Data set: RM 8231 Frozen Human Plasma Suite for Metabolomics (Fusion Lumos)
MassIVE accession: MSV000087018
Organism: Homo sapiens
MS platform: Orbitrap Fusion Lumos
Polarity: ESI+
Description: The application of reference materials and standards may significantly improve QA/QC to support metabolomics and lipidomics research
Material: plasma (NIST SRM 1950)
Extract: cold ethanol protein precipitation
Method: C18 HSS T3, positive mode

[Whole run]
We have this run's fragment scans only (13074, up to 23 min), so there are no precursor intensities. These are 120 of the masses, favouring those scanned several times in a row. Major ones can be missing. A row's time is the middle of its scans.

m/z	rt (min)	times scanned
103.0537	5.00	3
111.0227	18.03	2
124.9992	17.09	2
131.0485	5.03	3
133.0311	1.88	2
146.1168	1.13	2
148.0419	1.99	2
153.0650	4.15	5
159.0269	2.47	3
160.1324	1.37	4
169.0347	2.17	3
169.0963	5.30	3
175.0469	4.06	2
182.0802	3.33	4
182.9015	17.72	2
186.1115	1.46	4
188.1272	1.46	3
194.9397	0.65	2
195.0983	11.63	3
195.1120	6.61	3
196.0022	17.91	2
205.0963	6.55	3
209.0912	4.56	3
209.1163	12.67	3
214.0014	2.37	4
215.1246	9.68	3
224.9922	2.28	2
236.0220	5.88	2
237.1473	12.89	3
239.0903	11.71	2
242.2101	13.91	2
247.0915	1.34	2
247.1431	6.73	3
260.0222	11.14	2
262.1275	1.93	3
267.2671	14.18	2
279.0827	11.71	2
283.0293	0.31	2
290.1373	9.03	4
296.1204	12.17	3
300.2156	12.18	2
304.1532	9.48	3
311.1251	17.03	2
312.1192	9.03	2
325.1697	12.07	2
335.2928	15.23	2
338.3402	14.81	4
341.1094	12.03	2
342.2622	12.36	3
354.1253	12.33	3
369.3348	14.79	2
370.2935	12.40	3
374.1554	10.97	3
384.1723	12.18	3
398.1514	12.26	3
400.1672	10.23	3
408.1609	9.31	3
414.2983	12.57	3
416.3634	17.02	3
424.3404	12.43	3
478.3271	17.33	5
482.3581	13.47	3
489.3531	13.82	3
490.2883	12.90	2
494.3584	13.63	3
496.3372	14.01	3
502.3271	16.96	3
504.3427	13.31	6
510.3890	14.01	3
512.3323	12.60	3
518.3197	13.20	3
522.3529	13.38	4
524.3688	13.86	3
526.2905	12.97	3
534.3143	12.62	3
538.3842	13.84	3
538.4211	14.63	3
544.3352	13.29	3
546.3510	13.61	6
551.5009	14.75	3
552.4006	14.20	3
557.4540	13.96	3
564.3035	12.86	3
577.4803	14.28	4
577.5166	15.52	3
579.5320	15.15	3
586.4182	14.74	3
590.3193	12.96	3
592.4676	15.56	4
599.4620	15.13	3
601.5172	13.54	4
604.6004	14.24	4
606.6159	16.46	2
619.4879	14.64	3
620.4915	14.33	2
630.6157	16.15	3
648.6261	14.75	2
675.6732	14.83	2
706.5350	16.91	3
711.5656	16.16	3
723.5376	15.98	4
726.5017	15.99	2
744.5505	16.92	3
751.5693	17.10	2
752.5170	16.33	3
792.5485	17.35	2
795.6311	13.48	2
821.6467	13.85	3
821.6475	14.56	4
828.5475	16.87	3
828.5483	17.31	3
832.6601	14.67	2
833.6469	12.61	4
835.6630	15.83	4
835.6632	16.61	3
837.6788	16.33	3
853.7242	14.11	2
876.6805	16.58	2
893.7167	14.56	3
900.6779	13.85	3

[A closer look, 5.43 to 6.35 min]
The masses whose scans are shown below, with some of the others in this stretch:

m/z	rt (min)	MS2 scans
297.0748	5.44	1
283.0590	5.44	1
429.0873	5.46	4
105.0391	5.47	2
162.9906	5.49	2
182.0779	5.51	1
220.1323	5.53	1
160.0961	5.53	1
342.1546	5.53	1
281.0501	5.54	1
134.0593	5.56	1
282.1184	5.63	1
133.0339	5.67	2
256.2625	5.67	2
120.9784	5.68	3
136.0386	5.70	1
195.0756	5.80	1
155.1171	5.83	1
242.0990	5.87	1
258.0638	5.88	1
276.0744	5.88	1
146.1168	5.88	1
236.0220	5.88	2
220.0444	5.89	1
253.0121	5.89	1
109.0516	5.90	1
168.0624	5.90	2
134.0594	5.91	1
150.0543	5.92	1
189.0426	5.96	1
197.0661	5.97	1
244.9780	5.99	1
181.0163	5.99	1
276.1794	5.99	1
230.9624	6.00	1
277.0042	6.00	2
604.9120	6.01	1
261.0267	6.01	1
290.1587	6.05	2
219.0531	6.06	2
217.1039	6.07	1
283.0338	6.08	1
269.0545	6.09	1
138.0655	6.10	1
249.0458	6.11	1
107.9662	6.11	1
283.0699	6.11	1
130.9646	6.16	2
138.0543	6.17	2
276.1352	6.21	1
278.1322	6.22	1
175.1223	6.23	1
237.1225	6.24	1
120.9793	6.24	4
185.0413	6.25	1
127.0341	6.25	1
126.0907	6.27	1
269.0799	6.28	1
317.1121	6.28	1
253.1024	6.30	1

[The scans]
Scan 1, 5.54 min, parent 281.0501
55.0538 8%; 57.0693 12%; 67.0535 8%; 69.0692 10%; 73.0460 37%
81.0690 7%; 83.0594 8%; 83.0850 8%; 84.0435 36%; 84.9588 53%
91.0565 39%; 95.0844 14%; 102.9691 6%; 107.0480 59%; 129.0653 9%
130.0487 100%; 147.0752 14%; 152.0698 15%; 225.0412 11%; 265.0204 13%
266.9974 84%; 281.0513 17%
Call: Reads as siloxane background ion. A better scan would help confirm this.

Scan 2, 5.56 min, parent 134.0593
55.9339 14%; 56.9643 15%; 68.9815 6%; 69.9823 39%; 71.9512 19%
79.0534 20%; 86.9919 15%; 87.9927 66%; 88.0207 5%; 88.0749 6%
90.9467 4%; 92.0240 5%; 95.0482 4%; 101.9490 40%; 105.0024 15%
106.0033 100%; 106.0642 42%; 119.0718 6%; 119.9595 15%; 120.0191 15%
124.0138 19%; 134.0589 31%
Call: The ion is C8H8NO+. Another ion of the same compound would help confirm this. Much of the strong signal is not assigned to this ion.

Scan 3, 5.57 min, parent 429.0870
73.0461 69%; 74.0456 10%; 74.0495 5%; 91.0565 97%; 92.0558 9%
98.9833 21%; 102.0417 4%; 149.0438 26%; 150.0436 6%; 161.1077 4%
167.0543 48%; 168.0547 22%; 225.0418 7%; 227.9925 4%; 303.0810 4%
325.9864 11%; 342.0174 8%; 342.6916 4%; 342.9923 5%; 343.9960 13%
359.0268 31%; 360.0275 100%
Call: Reads as siloxane background ion. A better scan would help confirm this.

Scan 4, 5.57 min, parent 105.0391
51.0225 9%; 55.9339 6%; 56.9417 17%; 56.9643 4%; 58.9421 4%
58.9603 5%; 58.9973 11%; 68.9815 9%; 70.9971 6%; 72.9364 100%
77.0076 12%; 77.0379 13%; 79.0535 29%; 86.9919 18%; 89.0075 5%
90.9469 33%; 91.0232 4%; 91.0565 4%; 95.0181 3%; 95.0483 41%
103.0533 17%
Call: Precursor loses C2H4 to 77.0076, C2H6O to 58.9973. No formula scored well. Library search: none.

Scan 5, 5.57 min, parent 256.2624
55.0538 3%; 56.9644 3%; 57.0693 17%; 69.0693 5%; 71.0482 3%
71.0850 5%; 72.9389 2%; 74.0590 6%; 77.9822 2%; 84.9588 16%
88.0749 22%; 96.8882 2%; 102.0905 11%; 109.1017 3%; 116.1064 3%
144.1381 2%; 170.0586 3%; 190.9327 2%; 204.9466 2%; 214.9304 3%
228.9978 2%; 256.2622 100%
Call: Likely Palmitamide, CCCCCCCCCCCCCCCC(N)=O or a close isomer (C16H33NO, [M+H]+). Class: Fatty Acyls.
Ranked candidates for C16H33NO [M+H]+: Palmitamide, CCCCCCCCCCCCCCCC(N)=O, p=44% | not listed, p=56%
Annotated peaks: 256.2622 = C16H34NO+ precursor | 144.1381 = C8H18NO+ | 116.1064 = C6H14NO+ | 102.0905 = C5H12NO+ | 88.0749 = C4H10NO+ | 74.0590 = C3H8NO+ | 71.0850 = C5H11+ | 71.0482 = C4H7O+ | 69.0693 = C5H9+ | 57.0693 = C4H9+ | 55.0538 = C4H7+

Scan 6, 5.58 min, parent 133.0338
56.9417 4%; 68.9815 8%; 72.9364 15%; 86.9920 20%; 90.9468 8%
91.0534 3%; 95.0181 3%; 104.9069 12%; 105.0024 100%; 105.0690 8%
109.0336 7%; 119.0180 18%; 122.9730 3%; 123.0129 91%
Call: Reads as magnesium adduct ion (MgC3H9O4+).

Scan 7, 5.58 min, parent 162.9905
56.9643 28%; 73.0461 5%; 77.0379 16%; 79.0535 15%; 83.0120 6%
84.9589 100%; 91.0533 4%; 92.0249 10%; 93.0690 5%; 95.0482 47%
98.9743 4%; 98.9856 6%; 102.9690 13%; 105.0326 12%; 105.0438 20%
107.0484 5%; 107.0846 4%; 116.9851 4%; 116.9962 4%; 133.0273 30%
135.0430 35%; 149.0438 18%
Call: Reads as calcium adduct ion (CaC3H7O5+).

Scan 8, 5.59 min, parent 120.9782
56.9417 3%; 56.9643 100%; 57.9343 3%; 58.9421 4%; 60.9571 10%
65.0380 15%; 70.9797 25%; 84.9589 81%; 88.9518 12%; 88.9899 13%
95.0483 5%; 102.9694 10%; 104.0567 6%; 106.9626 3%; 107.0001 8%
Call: Precursor loses CH4O to 88.9518, C2H4O2 to 60.9571. No formula scored well. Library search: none.

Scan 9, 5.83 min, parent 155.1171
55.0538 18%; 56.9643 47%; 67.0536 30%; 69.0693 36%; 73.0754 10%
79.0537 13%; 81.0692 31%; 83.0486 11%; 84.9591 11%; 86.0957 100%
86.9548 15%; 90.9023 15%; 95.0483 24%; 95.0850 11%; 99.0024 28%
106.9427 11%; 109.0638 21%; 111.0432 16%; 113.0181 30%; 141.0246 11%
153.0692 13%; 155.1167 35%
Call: Likely formula C8H14N2O ([M+H]+, ion C8H15N2O+).
Annotated peaks: 155.1167 = C8H15N2O+ precursor | 109.0638 = C7H9O+ loss of CH6N2 | 95.0850 = C7H11+ loss of CH4N2O | 95.0483 = C6H7O+ loss of C2H8N2 | 86.0957 = C5H12N+ loss of C3H3NO | 83.0486 = C5H7O+ loss of C3H8N2 | 81.0692 = C6H9+ loss of C2H6N2O | 79.0537 = C6H7+ loss of C2H8N2O | 73.0754 = C3H9N2+ loss of C5H6O | 69.0693 = C5H9+ loss of C3H6N2O | 67.0536 = C5H7+ loss of C3H8N2O | 55.0538 = C4H7+

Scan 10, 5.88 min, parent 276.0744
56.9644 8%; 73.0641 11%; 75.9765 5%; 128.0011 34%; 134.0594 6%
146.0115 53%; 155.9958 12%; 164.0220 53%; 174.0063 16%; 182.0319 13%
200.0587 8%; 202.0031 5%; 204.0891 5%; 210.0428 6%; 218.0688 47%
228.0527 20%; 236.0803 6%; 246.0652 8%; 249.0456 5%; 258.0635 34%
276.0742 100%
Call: Reads as calcium adduct ion (CaC9H18NO6+).

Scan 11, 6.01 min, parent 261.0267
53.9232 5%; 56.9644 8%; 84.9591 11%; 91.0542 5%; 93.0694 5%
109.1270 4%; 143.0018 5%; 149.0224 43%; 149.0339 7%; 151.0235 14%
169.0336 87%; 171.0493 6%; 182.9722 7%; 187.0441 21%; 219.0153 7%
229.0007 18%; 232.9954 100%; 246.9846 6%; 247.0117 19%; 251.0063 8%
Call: Precursor loses C2H4 to 232.9954, CH4O to 229.0007. No formula scored well. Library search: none.

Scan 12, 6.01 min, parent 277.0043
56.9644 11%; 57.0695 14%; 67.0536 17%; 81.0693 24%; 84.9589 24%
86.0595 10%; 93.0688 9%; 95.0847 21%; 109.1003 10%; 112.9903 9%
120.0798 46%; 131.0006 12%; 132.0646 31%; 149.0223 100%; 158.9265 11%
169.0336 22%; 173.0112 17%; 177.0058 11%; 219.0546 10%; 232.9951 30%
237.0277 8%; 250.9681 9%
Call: Low-mass fragments fit 67.0536 C5H7+, 57.0695 C4H9+. No formula scored well. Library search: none.

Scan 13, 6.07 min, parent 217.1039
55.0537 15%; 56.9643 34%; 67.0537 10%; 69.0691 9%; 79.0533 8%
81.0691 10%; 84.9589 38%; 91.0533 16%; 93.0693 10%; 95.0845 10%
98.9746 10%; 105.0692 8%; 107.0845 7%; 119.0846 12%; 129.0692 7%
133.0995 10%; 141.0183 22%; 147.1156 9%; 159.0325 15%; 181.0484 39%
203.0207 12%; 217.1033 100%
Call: Tentative composition C8H18NaO5+. Much of the strong signal is not assigned to this ion.

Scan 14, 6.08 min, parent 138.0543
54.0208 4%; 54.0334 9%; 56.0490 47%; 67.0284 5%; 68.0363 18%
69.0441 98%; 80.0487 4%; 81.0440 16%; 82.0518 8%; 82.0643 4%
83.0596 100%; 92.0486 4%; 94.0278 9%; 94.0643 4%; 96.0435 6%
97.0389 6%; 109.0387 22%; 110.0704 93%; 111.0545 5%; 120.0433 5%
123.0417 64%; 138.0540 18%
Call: The ion is C7H8NO2+. Much of the strong signal is not assigned to this ion.

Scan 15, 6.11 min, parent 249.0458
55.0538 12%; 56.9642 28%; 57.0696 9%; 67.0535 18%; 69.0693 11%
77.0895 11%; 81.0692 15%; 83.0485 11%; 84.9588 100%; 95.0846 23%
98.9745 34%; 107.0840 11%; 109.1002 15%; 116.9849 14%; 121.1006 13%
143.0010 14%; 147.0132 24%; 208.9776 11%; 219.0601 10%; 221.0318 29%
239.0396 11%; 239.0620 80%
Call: Low-mass fragments fit 83.0485 C5H7O+, 69.0693 C5H9+, 67.0535 C5H7+. No formula scored well. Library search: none.

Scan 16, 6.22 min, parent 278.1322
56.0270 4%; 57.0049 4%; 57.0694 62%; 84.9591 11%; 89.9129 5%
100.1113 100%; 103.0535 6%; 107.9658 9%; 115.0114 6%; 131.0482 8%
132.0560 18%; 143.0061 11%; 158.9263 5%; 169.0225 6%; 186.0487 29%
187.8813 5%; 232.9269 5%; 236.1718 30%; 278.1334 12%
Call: Low-mass fragments fit 103.0535 C8H7+, 100.1113 C6H14N+, 57.0694 C4H9+. No formula scored well. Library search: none.

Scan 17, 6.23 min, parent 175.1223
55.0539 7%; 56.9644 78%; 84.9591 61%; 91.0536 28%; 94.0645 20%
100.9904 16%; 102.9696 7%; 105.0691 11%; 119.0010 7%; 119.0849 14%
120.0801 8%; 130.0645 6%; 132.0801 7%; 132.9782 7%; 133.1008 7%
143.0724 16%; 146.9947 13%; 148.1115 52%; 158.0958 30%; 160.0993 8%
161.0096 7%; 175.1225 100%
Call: Likely formula C11H14N2 ([M+H]+, ion C11H15N2+).
Annotated peaks: 175.1225 = C11H15N2+ precursor | 158.0958 = C11H12N+ loss of NH3 | 148.1115 = C10H14N+ loss of HCN | 143.0724 = C10H9N+• | 133.1008 = C10H13+ loss of CH2N2 | 132.0801 = C9H10N+ loss of C2H5N | 130.0645 = C9H8N+ loss of C2H7N | 120.0801 = C8H10N+ loss of C3H5N | 119.0849 = C9H11+ loss of C2H4N2 | 105.0691 = C8H9+ loss of C3H6N2 | 94.0645 = C6H8N+ loss of C5H7N | 91.0536 = C7H7+ loss of C4H8N2 | 55.0539 = C4H7+

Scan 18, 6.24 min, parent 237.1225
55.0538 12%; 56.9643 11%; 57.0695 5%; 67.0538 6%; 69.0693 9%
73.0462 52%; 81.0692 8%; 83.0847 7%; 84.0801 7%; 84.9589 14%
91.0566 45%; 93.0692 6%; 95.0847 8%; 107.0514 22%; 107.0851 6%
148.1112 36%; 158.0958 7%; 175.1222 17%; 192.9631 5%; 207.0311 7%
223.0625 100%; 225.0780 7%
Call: Tentative composition C12H17N2O3+. The call may need more than this one scan. Much of the strong signal is not assigned to this ion.

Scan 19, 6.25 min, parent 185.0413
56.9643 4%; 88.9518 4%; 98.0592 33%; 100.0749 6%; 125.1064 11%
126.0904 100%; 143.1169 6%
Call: Tentative composition C6H10NaO5+. The call may need more than this one scan. Much of the strong signal is not assigned to this ion.

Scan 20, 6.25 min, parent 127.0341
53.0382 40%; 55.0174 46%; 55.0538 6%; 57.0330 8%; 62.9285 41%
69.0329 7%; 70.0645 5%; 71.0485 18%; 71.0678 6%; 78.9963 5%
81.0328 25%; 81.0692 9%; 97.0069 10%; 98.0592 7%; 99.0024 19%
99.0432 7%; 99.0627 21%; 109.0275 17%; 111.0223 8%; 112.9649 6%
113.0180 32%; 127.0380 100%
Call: Precursor loses C2H4 to 99.0024. Low-mass fragments fit 71.0485 C4H7O+. No formula scored well. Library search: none.

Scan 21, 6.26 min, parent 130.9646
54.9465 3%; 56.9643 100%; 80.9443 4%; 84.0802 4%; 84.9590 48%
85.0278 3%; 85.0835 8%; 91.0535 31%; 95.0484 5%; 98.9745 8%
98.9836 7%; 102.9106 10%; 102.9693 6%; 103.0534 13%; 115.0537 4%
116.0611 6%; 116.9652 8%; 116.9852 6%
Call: Reads as calcium adduct ion (CaC2H3O4+).

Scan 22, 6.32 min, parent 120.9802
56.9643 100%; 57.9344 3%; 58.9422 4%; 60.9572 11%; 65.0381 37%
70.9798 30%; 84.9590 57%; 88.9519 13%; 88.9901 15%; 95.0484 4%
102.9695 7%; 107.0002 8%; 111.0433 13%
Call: Reads as calcium adduct ion (CaCH5O4+).

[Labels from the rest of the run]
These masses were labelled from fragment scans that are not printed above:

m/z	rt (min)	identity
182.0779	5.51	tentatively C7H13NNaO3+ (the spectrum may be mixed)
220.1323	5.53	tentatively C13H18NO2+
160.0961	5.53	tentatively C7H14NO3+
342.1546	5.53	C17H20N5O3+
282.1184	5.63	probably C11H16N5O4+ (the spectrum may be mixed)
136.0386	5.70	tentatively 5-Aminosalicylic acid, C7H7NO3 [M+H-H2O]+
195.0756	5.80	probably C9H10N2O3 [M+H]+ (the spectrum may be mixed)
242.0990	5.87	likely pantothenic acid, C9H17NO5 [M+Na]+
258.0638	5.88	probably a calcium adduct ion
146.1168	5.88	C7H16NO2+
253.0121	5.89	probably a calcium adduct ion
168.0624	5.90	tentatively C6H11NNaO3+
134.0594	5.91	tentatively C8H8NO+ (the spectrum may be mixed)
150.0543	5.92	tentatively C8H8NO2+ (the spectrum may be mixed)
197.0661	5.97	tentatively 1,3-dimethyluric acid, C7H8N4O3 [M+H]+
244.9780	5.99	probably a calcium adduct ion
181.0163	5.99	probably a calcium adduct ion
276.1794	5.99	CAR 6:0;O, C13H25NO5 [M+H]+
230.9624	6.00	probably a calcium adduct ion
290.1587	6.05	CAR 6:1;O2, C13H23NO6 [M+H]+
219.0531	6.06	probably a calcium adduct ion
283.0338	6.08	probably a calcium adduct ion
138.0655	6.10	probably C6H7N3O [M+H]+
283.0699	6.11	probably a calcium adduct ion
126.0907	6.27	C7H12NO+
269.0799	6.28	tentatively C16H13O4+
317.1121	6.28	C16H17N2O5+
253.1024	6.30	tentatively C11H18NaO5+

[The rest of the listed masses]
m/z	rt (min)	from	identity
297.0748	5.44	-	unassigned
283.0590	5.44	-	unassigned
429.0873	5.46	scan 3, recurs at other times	probably a siloxane background ion (perhaps background, or a peak's tail)
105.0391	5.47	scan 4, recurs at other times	unassigned (perhaps background, or a peak's tail)
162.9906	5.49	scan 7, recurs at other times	probably a calcium adduct ion (perhaps background, or a peak's tail)
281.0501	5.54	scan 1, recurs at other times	probably a siloxane background ion (perhaps background, or a peak's tail)
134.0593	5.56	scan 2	probably C8H8NO+ (the spectrum may be mixed)
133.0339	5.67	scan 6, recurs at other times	probably a magnesium adduct ion (perhaps background, or a peak's tail)
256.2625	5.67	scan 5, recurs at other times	likely Palmitamide or an isomer, C16H33NO [M+H]+, usually a lab contaminant (perhaps background, or a peak's tail)
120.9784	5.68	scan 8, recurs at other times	unassigned (perhaps background, or a peak's tail)
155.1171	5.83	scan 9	probably C8H14N2O [M+H]+
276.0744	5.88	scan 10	probably a calcium adduct ion
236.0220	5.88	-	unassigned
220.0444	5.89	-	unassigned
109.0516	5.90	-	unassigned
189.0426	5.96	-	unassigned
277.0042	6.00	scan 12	unassigned
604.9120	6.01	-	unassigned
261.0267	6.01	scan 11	unassigned
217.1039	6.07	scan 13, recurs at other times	tentatively C8H18NaO5+ (the spectrum may be mixed) (perhaps background, or a peak's tail)
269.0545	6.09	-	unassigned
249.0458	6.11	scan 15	unassigned
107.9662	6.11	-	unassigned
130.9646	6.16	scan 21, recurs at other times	probably a calcium adduct ion (perhaps background, or a peak's tail)
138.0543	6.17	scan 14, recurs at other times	probably C7H8NO2+ (the spectrum may be mixed) (perhaps background, or a peak's tail)
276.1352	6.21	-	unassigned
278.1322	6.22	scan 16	unassigned
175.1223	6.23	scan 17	probably C11H14N2 [M+H]+
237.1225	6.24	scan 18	tentatively C12H17N2O3+ (the spectrum may be mixed)
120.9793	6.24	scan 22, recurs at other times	probably a calcium adduct ion (perhaps background, or a peak's tail)
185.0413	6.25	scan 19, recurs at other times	tentatively C6H10NaO5+ (the spectrum may be mixed) (perhaps background, or a peak's tail)
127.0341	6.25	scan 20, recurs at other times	unassigned (perhaps background, or a peak's tail)